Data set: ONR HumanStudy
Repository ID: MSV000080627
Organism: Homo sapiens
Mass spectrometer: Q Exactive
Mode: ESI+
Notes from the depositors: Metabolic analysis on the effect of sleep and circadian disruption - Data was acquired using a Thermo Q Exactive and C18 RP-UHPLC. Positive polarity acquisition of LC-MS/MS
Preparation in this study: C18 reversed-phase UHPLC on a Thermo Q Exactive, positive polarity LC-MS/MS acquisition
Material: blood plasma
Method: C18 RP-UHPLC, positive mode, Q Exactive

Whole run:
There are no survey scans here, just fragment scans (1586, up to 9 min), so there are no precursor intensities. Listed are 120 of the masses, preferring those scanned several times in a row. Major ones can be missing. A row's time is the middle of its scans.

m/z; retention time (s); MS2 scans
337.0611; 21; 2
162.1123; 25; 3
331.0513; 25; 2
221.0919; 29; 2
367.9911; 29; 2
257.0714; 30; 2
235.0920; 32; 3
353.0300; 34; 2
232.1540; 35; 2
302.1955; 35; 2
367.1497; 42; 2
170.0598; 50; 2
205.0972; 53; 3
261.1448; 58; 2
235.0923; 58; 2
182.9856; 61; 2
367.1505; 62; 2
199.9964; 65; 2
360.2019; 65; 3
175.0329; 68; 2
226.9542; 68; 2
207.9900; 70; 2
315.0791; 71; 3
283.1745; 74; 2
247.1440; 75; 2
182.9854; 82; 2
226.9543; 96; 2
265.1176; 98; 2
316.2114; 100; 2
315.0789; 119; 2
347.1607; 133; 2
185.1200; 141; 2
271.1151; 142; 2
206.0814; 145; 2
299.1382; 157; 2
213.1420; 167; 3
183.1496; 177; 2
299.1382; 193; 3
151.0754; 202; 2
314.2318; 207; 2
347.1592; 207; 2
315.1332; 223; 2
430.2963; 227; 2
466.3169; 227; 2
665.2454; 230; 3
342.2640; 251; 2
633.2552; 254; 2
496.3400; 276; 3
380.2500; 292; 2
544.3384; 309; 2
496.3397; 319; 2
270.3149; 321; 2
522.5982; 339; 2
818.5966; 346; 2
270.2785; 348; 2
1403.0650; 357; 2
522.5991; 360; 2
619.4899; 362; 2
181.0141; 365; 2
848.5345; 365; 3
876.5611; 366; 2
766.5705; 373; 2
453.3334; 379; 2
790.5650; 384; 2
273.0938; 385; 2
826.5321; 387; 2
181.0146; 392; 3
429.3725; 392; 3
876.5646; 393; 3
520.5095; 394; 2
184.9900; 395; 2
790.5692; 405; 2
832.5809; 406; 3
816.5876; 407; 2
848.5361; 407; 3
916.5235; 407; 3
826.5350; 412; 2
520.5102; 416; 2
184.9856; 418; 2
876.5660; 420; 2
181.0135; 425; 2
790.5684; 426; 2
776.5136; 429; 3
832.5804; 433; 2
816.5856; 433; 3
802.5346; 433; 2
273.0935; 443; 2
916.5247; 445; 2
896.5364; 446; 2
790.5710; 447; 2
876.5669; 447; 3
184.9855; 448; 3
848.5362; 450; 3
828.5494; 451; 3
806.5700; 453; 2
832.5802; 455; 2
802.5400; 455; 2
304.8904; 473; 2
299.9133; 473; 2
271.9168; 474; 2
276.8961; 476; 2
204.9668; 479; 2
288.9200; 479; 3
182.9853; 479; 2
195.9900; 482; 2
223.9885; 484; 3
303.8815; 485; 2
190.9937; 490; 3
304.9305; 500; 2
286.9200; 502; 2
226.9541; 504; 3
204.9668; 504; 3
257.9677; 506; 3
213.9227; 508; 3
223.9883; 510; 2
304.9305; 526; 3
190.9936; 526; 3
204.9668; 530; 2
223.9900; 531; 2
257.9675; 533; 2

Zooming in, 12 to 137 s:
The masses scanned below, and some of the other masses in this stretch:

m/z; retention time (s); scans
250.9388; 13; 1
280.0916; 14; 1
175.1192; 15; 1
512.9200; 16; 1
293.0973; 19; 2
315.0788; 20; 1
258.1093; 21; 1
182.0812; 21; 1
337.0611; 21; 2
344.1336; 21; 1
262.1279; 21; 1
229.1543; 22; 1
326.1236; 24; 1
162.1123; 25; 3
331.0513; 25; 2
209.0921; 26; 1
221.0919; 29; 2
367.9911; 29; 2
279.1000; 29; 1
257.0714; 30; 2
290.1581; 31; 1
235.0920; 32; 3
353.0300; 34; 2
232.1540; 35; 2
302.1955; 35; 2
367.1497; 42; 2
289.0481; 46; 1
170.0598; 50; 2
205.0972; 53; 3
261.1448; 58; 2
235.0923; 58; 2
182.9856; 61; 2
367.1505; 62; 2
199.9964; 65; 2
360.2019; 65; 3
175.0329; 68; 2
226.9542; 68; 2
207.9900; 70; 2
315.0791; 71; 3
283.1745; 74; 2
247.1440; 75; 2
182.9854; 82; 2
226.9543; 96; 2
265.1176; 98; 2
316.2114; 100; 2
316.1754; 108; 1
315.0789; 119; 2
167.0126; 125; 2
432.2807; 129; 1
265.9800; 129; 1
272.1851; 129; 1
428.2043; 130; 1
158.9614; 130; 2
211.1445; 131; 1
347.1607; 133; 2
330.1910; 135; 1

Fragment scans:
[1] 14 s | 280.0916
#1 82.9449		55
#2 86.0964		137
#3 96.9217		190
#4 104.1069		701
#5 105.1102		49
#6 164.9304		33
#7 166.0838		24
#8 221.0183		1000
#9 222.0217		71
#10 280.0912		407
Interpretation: C8H20NO6P, seen as [M+Na]+; assigned to Glycero-3-phosphocholine, C[N+](C)(C)CCOP(=O)([O-])OCC(O)CO. Estimated probability 0.96. Likely class: Glycerophospholipids.
Chance of each structure for C8H20NO6P [M+Na]+: Glycero-3-phosphocholine, C[N+](C)(C)CCOP(=O)([O-])OCC(O)CO: 0.96; something else: 0.04
Assigned peaks: 86.0964 C5H12N+; 104.1069 C5H14NO+ choline; 221.0183 C5H11NaO6P+ (loss of C3H9N); 280.0912 precursor

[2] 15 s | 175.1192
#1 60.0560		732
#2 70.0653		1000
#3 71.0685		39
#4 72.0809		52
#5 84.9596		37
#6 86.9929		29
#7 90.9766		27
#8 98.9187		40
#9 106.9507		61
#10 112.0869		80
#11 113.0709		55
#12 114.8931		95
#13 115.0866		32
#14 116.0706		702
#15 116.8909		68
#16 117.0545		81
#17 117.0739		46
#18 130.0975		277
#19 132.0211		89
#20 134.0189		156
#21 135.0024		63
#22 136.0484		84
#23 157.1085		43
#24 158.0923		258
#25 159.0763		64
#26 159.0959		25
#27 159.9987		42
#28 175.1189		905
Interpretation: [M+H]+ of C6H14N4O2. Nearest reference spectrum Arginine, C(=N)(N)NCCCC(N)C(=O)O; the fit is partial, so an isomer is as likely. Belongs to Organic acids and derivatives / Carboxylic acids and derivatives.
Assigned peaks: 70.0653 C4H8N+; 72.0809 C4H10N+; 112.0869 C5H10N3+ (loss of CH5NO2); 113.0709 C5H9N2O+ (loss of CH6N2O); 115.0866 C5H11N2O+ (loss of CH4N2O); 116.0706 C5H10NO2+ (loss of CH5N3); 130.0975 C5H12N3O+ (loss of CH3NO); 157.1085 C6H13N4O+ (loss of H2O); 158.0923 C6H12N3O2+ (loss of NH3); 175.1189 precursor

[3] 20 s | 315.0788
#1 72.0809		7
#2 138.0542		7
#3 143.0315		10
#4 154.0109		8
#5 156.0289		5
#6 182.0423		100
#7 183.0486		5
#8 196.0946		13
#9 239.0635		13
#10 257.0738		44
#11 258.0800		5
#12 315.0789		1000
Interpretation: Putatively EDTA (C10H16N2O8, [M+Na]+): O=C(O)CN(CCN(CC(=O)O)CC(=O)O)CC(=O)O Isomers are not excluded. Class: Carboxylic acids and derivatives.
Assigned peaks: 72.0809 C4H10N+; 138.0542 C7H8NO2+; 154.0109 C4H5NNaO4+; 156.0289 C6H6NO4+; 182.0423 C6H9NNaO4+; 239.0635 C8H12N2NaO5+ (loss of C2H4O3); 257.0738 C8H14N2NaO6+ (loss of C2H2O2); 315.0789 precursor

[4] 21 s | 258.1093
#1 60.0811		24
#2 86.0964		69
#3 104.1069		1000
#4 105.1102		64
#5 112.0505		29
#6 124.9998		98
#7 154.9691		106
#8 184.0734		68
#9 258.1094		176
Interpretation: [M]+, C8H21NO6P, C(O)(CO)COP(=O)(O)OCC[N+](C)(C)C, Glycero-3-phosphocholine [level 2]. Class: Lipids and lipid-like molecules > Glycerophospholipids.
Assigned peaks: 60.0811 C3H10N+; 86.0964 C5H12N+; 104.1069 C5H14NO+; 124.9998 C2H6O4P+; 184.0734 C5H15NO4P+ (loss of C3H6O2); 258.1094 precursor

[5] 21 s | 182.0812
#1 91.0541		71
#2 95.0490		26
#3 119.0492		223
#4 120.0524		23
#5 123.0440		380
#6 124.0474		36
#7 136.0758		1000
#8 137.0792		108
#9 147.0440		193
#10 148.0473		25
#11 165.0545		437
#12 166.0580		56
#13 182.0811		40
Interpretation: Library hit: Tyrosine; C9H11NO3; [M+H]+; NC(Cc1ccc(O)cc1)C(=O)O. Isomers are not excluded. Belongs to Organic acids and derivatives / Carboxylic acids and derivatives.
Assigned peaks: 91.0541 C7H7+ (loss of C2H5NO3); 95.0490 C6H7O+ (loss of C3H5NO2); 119.0492 C8H7O+ (loss of CH5NO2); 123.0440 C7H7O2+ (loss of C2H5NO); 136.0758 C8H10NO+ (loss of CH2O2); 147.0440 C9H7O2+ (loss of H2O + NH3); 165.0545 C9H9O3+ (loss of NH3); 182.0811 precursor

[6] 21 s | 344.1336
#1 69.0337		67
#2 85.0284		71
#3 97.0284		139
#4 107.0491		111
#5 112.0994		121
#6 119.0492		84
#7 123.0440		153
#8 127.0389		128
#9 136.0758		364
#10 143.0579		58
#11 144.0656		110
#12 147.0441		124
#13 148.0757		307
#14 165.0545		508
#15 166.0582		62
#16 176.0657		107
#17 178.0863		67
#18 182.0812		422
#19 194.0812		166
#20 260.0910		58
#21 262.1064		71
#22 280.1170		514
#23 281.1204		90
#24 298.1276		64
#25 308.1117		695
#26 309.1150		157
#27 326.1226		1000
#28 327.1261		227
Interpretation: [M+H]+ of C15H21NO8; probably N-Fructosyl tyrosine, O=C(O)C(Cc1ccc(O)cc1)NCC1(O)OC(CO)C(O)C1O or a near isomer. Estimated probability 0.87. Likely class: Carboxylic acids and derivatives.
Chance of each structure for C15H21NO8 [M+H]+: N-Fructosyl tyrosine, O=C(O)C(Cc1ccc(O)cc1)NCC1(O)OC(CO)C(O)C1O: 0.27; N-(1-deoxy-fructopyranos-1-yl)-tyrosine betaine, O=C(O)C(Cc1ccc(O)cc1)NCC1(O)OCC(O)C(O)C1O: 0.15; O=C(O)C(Cc1ccc(O)cc1)NCC(=O)C(O)C(O)C(O)CO: 0.03; something else: 0.55
Assigned peaks: 69.0337 C4H5O+; 85.0284 C4H5O2+; 97.0284 C5H5O2+; 107.0491 C7H7O+; 119.0492 C8H7O+; 123.0440 C7H7O2+; 127.0389 C6H7O3+; 136.0758 C8H10NO+; 144.0656 C6H10NO3+; 147.0441 C9H7O2+; 148.0757 C9H10NO+; 165.0545 C9H9O3+; 178.0863 C10H12NO2+; 182.0812 C9H12NO3+; 194.0812 C10H12NO3+; 260.0910 C14H14NO4+; 262.1064 C14H16NO4+; 280.1170 C14H18NO5+ (loss of CH2O2 + H2O); 298.1276 C14H20NO6+ (loss of CH2O2); 308.1117 C15H18NO6+ (loss of 2 H2O); 326.1226 C15H20NO7+ (loss of H2O)

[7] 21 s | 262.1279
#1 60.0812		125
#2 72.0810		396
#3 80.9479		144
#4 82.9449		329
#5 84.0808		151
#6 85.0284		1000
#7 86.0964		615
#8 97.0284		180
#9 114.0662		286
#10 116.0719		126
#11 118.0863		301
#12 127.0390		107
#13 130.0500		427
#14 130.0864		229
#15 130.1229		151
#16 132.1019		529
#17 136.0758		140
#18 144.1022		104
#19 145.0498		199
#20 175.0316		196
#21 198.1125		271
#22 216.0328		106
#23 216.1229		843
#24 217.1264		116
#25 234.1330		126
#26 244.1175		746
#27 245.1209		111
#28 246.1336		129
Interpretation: Fragments are those of a acylcarnitine. Mass fits CAR 4:1;O2, C11H19NO6, as [M+H]+. The places of the oxygens and of any double bond are not determined.
Assigned peaks: 60.0812 C3H10N+; 72.0810 C4H10N+; 84.0808 C5H10N+; 85.0284 C4H5O2+; 86.0964 C5H12N+; 97.0284 C5H5O2+; 118.0863 C5H12NO2+; 127.0390 C6H7O3+; 130.0500 C5H8NO3+; 130.0864 C6H12NO2+; 130.1229 C7H16NO+; 132.1019 C6H14NO2+; 136.0758 C8H10NO+; 144.1022 C7H14NO2+; 145.0498 C6H9O4+; 198.1125 C10H16NO3+ (loss of CH2O2 + H2O); 216.1229 C10H18NO4+ (loss of CH2O2); 234.1330 C10H20NO5+ (loss of CO); 244.1175 C11H18NO5+ (loss of H2O)

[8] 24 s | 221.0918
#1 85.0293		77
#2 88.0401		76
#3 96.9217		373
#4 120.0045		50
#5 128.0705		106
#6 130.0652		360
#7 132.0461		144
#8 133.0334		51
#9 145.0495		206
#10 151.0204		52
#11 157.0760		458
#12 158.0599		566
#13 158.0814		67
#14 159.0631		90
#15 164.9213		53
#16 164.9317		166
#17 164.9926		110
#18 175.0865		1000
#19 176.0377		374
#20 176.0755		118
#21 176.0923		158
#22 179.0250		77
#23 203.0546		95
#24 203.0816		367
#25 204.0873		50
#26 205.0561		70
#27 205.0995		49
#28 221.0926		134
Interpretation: C11H13N2O3+; most likely C11H12N2O3 as [M+H]+. No structure assigned. Estimated probability 0.95.
Chance of each structure for C11H12N2O3 [M+H]+: Oxindolylalanine, NC(CC1C(=O)Nc2ccccc21)C(=O)O: 0.43; O=CC1CC2(O)c3ccccc3NC2(O)N1: 0.07; 2-amino-3-(3-hydroxyindol-3-yl)propanoic acid, NC(CC1(O)C=Nc2ccccc21)C(=O)O: 0.03; O=C(O)C1CC2(O)c3ccccc3NC2N1: 0.03; something else: 0.44
Assigned peaks: 85.0293 C4H5O2+; 88.0401 C3H6NO2+; 128.0705 C6H10NO2+ (loss of C5H3NO); 130.0652 C9H8N+ (loss of C2H5NO3); 157.0760 C10H9N2+ (loss of CH2O2 + H2O); 158.0599 C10H8NO+ (loss of CH5NO2); 175.0865 C10H11N2O+ (loss of CH2O2); 203.0816 C11H11N2O2+ (loss of H2O); 221.0926 precursor

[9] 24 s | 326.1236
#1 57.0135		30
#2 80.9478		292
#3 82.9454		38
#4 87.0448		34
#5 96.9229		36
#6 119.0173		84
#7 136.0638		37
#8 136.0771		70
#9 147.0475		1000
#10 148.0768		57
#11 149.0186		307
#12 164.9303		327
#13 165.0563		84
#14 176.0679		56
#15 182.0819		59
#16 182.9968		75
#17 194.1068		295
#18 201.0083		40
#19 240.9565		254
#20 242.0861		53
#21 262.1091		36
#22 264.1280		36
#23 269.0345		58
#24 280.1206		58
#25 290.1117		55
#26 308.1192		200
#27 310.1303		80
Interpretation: Comes out with scan 6, and together they fit one molecule, C15H21NO8, as [M+H]+ there and [M+H-H2O]+ here. The ion is then C15H20NO7+.

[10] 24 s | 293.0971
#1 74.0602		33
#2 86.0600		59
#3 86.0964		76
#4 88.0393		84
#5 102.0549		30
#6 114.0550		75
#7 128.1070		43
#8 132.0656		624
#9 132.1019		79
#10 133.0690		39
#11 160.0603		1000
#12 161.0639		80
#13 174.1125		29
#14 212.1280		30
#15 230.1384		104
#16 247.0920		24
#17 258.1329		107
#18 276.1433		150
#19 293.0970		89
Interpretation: Level 2: EDTA | C10H16N2O8 | [M+H]+ | O=C(O)CN(CCN(CC(=O)O)CC(=O)O)CC(=O)O. (Organic acids and derivatives > Carboxylic acids and derivatives).
Assigned peaks: 86.0600 C4H8NO+; 88.0393 C3H6NO2+; 102.0549 C4H8NO2+; 114.0550 C5H8NO2+; 132.0656 C5H10NO3+; 132.1019 C6H14NO2+; 160.0603 C6H10NO4+; 247.0920 C9H15N2O6+ (loss of CH2O2); 293.0970 precursor

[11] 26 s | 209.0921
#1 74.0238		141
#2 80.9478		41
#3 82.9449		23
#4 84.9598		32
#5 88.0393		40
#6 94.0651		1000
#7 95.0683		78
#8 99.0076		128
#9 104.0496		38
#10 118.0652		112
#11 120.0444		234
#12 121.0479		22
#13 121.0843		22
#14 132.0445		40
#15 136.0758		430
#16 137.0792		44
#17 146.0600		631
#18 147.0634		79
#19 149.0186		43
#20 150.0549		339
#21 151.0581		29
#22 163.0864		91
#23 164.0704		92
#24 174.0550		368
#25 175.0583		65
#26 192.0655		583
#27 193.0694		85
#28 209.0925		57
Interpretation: Putatively Kynurenine (C10H12N2O3, [M+H]+): C(=O)(CC(N)C(=O)O)c1ccccc1N. Class: Organic oxygen compounds > Organooxygen compounds.
Assigned peaks: 74.0238 C2H4NO2+; 88.0393 C3H6NO2+; 94.0651 C6H8N+; 99.0076 C4H3O3+; 104.0496 C7H6N+; 118.0652 C8H8N+ (loss of C2H5NO3); 120.0444 C7H6NO+ (loss of C3H7NO2); 132.0445 C8H6NO+ (loss of C2H7NO2); 136.0758 C8H10NO+ (loss of C2H3NO2); 146.0600 C9H8NO+ (loss of CH5NO2); 150.0549 C8H8NO2+ (loss of C2H5NO); 163.0864 C9H11N2O+ (loss of CH2O2); 164.0704 C9H10NO2+ (loss of CH3NO); 174.0550 C10H8NO2+ (loss of H2O + NH3); 192.0655 C10H10NO3+ (loss of NH3); 209.0925 precursor

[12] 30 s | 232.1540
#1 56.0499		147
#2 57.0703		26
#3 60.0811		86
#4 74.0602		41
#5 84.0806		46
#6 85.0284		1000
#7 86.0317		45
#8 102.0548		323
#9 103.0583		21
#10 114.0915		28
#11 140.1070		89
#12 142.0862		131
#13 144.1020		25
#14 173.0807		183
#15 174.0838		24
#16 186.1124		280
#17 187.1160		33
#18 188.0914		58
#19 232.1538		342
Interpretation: Fragments are those of a acylcarnitine. Mass fits CAR 4:0, C11H21NO4, as [M+H]+.
Assigned peaks: 56.0499 C3H6N+; 60.0811 C3H10N+; 74.0602 C3H8NO+; 84.0806 C5H10N+; 85.0284 C4H5O2+; 102.0548 C4H8NO2+; 140.1070 C8H14NO+ (loss of C3H8O3); 142.0862 C7H12NO2+ (loss of C4H10O2); 173.0807 C8H13O4+ (loss of C3H9N); 186.1124 C9H16NO3+ (loss of C2H6O); 188.0914 C8H14NO4+ (loss of C3H8); 232.1538 precursor

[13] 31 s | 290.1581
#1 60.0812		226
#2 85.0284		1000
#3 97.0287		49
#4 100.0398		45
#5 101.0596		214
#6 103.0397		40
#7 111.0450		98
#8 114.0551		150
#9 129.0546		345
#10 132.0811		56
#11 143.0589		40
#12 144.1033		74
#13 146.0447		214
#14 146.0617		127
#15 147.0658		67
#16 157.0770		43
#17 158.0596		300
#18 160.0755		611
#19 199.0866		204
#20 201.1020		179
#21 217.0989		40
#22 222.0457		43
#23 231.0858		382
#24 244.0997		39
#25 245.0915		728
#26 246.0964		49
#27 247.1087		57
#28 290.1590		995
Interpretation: CAR 6:1;O2, C13H23NO6, [M+H]+; acylcarnitine by its class-specific fragments. The places of the oxygens and of any double bond are not determined.
Assigned peaks: 60.0812 C3H10N+; 85.0284 C4H5O2+; 97.0287 C5H5O2+; 100.0398 C4H6NO2+; 101.0596 C5H9O2+; 111.0450 C6H7O2+; 114.0551 C5H8NO2+; 129.0546 C6H9O3+; 132.0811 C9H10N+; 146.0447 C5H8NO4+; 147.0658 C6H11O4+; 158.0596 C10H8NO+; 160.0755 C10H10NO+; 231.0858 C10H15O6+ (loss of C3H9N); 290.1590 precursor

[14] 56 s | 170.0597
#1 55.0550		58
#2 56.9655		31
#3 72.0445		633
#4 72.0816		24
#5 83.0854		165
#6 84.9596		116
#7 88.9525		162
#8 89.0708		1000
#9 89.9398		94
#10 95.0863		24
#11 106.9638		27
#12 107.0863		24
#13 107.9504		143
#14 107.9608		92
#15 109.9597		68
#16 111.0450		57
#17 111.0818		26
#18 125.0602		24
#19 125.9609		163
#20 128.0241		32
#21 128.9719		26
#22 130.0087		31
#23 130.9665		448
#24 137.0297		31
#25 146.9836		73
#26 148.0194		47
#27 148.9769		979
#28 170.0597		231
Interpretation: Best ion formula, uncertain: C11H8NO+. Possibly formed in the source. Some main peaks are unassigned, so the spectrum may be mixed.

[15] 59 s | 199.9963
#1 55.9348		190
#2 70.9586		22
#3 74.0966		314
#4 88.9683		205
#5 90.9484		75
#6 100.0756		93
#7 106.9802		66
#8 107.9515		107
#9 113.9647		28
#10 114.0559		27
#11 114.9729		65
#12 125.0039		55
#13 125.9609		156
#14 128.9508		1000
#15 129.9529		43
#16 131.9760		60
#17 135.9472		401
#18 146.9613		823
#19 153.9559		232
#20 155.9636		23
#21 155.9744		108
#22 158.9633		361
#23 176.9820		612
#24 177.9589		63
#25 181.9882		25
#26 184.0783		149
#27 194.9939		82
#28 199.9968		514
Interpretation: Reads as inorganic or metal-containing ion. Estimated probability 0.80.

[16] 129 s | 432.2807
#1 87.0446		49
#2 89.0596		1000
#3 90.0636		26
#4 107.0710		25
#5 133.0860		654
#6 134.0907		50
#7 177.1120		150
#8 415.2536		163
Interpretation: Likely Nonaethylene glycol, OCCOCCOCCOCCOCCOCCOCCOCCOCCO (C18H38O10, [M+NH4]+). Estimated probability 0.88. Likely class: Organooxygen compounds.
Chance of each structure for C18H38O10 [M+NH4]+: Nonaethylene glycol, OCCOCCOCCOCCOCCOCCOCCOCCOCCO: 0.88; something else: 0.12
Assigned peaks: 87.0446 C4H7O2+; 89.0596 C4H9O2+; 133.0860 C6H13O3+; 177.1120 C8H17O4+; 415.2536 C18H39O10+ (loss of NH3)

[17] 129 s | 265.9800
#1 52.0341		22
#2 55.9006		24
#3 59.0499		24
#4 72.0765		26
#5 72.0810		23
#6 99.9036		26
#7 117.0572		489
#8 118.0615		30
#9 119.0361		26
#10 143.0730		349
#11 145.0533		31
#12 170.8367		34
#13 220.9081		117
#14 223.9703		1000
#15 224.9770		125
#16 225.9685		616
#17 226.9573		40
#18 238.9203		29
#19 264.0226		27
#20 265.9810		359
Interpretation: Best ion formula, uncertain: C11H9BrNO2+. Estimated probability 0.63.
Assigned peaks: 117.0572 C8H7N+•; 143.0730 C10H9N+•; 223.9703 C9H7BrNO+ (loss of C2H2O); 224.9770 C9H8BrNO+•; 265.9810 precursor

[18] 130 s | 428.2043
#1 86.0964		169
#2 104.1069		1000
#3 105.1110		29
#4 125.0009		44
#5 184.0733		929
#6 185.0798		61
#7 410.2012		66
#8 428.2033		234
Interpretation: Probably LPC 9:1;O2, C17H34NO9P, as [M+H]+. Estimated probability 0.77.
Assigned peaks: 86.0964 C5H12N+; 104.1069 C5H14NO+; 125.0009 C2H6O4P+; 184.0733 C5H15NO4P+; 185.0798 C9H13O4+; 428.2033 precursor

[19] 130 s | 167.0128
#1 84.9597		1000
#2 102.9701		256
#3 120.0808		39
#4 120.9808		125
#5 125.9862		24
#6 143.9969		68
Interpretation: Reads as inorganic or metal-containing ion. Estimated probability 0.80.

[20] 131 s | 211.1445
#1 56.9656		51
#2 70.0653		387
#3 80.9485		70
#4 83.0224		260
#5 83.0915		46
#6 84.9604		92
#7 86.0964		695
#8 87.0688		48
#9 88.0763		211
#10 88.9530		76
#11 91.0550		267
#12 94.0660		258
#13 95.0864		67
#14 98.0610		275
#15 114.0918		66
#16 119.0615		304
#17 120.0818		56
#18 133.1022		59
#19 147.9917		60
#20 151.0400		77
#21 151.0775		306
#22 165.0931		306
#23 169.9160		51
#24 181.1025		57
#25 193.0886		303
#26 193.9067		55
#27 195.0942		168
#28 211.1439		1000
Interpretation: Best ion formula, uncertain: C11H19N2O2+. Estimated probability 0.84.
Assigned peaks: 70.0653 C4H8N+; 86.0964 C5H12N+; 88.0763 C4H10NO+; 91.0550 C7H7+; 94.0660 C6H8N+; 95.0864 C7H11+; 98.0610 C5H8NO+; 114.0918 C6H12NO+ (loss of C5H7NO); 120.0818 C8H10N+ (loss of C3H9NO2); 133.1022 C10H13+ (loss of CH6N2O2); 211.1439 precursor

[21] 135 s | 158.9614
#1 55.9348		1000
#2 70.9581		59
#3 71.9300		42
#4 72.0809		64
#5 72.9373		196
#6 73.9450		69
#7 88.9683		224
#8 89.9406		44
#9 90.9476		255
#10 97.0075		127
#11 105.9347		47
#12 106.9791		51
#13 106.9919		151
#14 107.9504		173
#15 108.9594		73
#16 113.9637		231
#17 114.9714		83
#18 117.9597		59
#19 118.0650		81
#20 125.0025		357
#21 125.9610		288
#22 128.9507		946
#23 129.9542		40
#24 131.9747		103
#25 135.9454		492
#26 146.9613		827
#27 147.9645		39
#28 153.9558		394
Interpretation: Reads as salt cluster ion. Estimated probability 0.80.

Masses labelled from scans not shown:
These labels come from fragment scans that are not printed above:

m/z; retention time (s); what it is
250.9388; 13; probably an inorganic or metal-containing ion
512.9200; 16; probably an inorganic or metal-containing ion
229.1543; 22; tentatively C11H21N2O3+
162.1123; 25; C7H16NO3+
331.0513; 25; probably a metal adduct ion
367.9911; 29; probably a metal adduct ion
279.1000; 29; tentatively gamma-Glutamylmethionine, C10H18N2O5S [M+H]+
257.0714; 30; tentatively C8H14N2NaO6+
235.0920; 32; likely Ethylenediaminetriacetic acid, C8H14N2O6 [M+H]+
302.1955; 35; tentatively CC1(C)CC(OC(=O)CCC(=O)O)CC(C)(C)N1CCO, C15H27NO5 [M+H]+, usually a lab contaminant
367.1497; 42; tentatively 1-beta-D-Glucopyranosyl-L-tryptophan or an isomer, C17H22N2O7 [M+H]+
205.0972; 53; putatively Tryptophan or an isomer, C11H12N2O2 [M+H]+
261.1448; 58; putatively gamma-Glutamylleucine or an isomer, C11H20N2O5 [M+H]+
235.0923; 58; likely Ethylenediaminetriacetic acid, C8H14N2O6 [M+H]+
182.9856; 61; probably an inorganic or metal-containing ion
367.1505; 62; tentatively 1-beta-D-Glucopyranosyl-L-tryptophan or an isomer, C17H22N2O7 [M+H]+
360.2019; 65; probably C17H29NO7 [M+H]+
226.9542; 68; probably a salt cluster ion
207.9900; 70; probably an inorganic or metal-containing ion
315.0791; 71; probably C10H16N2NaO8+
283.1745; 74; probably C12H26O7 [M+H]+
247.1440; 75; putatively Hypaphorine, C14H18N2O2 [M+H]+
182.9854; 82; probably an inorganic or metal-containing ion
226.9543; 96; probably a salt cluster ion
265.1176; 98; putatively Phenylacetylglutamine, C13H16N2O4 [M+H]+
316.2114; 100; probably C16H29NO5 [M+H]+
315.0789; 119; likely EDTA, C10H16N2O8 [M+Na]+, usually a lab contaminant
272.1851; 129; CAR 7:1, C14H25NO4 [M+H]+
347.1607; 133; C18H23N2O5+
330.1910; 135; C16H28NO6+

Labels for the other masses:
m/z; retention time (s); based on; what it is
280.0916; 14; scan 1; Glycero-3-phosphocholine, C8H20NO6P [M+Na]+
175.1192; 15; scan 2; tentatively Arginine or an isomer, C6H14N4O2 [M+H]+
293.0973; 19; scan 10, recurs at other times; putatively EDTA, C10H16N2O8 [M+H]+, usually a lab contaminant (perhaps background, or a peak's tail)
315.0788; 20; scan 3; putatively EDTA, C10H16N2O8 [M+Na]+, usually a lab contaminant
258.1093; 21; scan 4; putatively Glycero-3-phosphocholine, C8H21NO6P [M]+
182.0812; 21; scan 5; putatively Tyrosine, C9H11NO3 [M+H]+
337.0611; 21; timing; probably [M+2Na-H]+ of the molecule that gives 315.0788 (putatively EDTA), usually a lab contaminant
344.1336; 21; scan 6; likely N-Fructosyl tyrosine or an isomer, C15H21NO8 [M+H]+
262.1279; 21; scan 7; CAR 4:1;O2, C11H19NO6 [M+H]+
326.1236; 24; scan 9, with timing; probably [M+H-H2O]+ of the molecule that gives 344.1336 (likely N-Fructosyl tyrosine or an isomer)
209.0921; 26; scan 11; putatively Kynurenine, C10H12N2O3 [M+H]+
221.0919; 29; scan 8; probably C11H12N2O3 [M+H]+
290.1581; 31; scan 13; CAR 6:1;O2, C13H23NO6 [M+H]+
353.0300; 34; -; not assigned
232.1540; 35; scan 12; CAR 4:0, C11H21NO4 [M+H]+
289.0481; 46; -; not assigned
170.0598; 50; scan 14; tentatively C11H8NO+ (the spectrum may be mixed)
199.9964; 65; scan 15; probably an inorganic or metal-containing ion
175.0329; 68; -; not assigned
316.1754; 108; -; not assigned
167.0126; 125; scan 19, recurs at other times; probably an inorganic or metal-containing ion (perhaps background, or a peak's tail)
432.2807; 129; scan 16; likely Nonaethylene glycol, C18H38O10 [M+NH4]+, usually a lab contaminant
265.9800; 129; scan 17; tentatively C11H9BrNO2+
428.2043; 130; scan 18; likely LPC 9:1;O2, C17H34NO9P [M+H]+
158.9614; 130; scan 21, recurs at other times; probably a salt cluster ion (perhaps background, or a peak's tail)
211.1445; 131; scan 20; tentatively C11H19N2O2+

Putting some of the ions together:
- At 20 s, 2 masses probably come from one molecule, putatively EDTA (C10H16N2O8), usually a lab contaminant: 315.0788 [M+Na]+ and 337.0611 [M+2Na-H]+.
- At 21 s, 2 masses probably come from one molecule, likely N-Fructosyl tyrosine or an isomer (C15H21NO8): 344.1336 [M+H]+ and 326.1236 [M+H-H2O]+.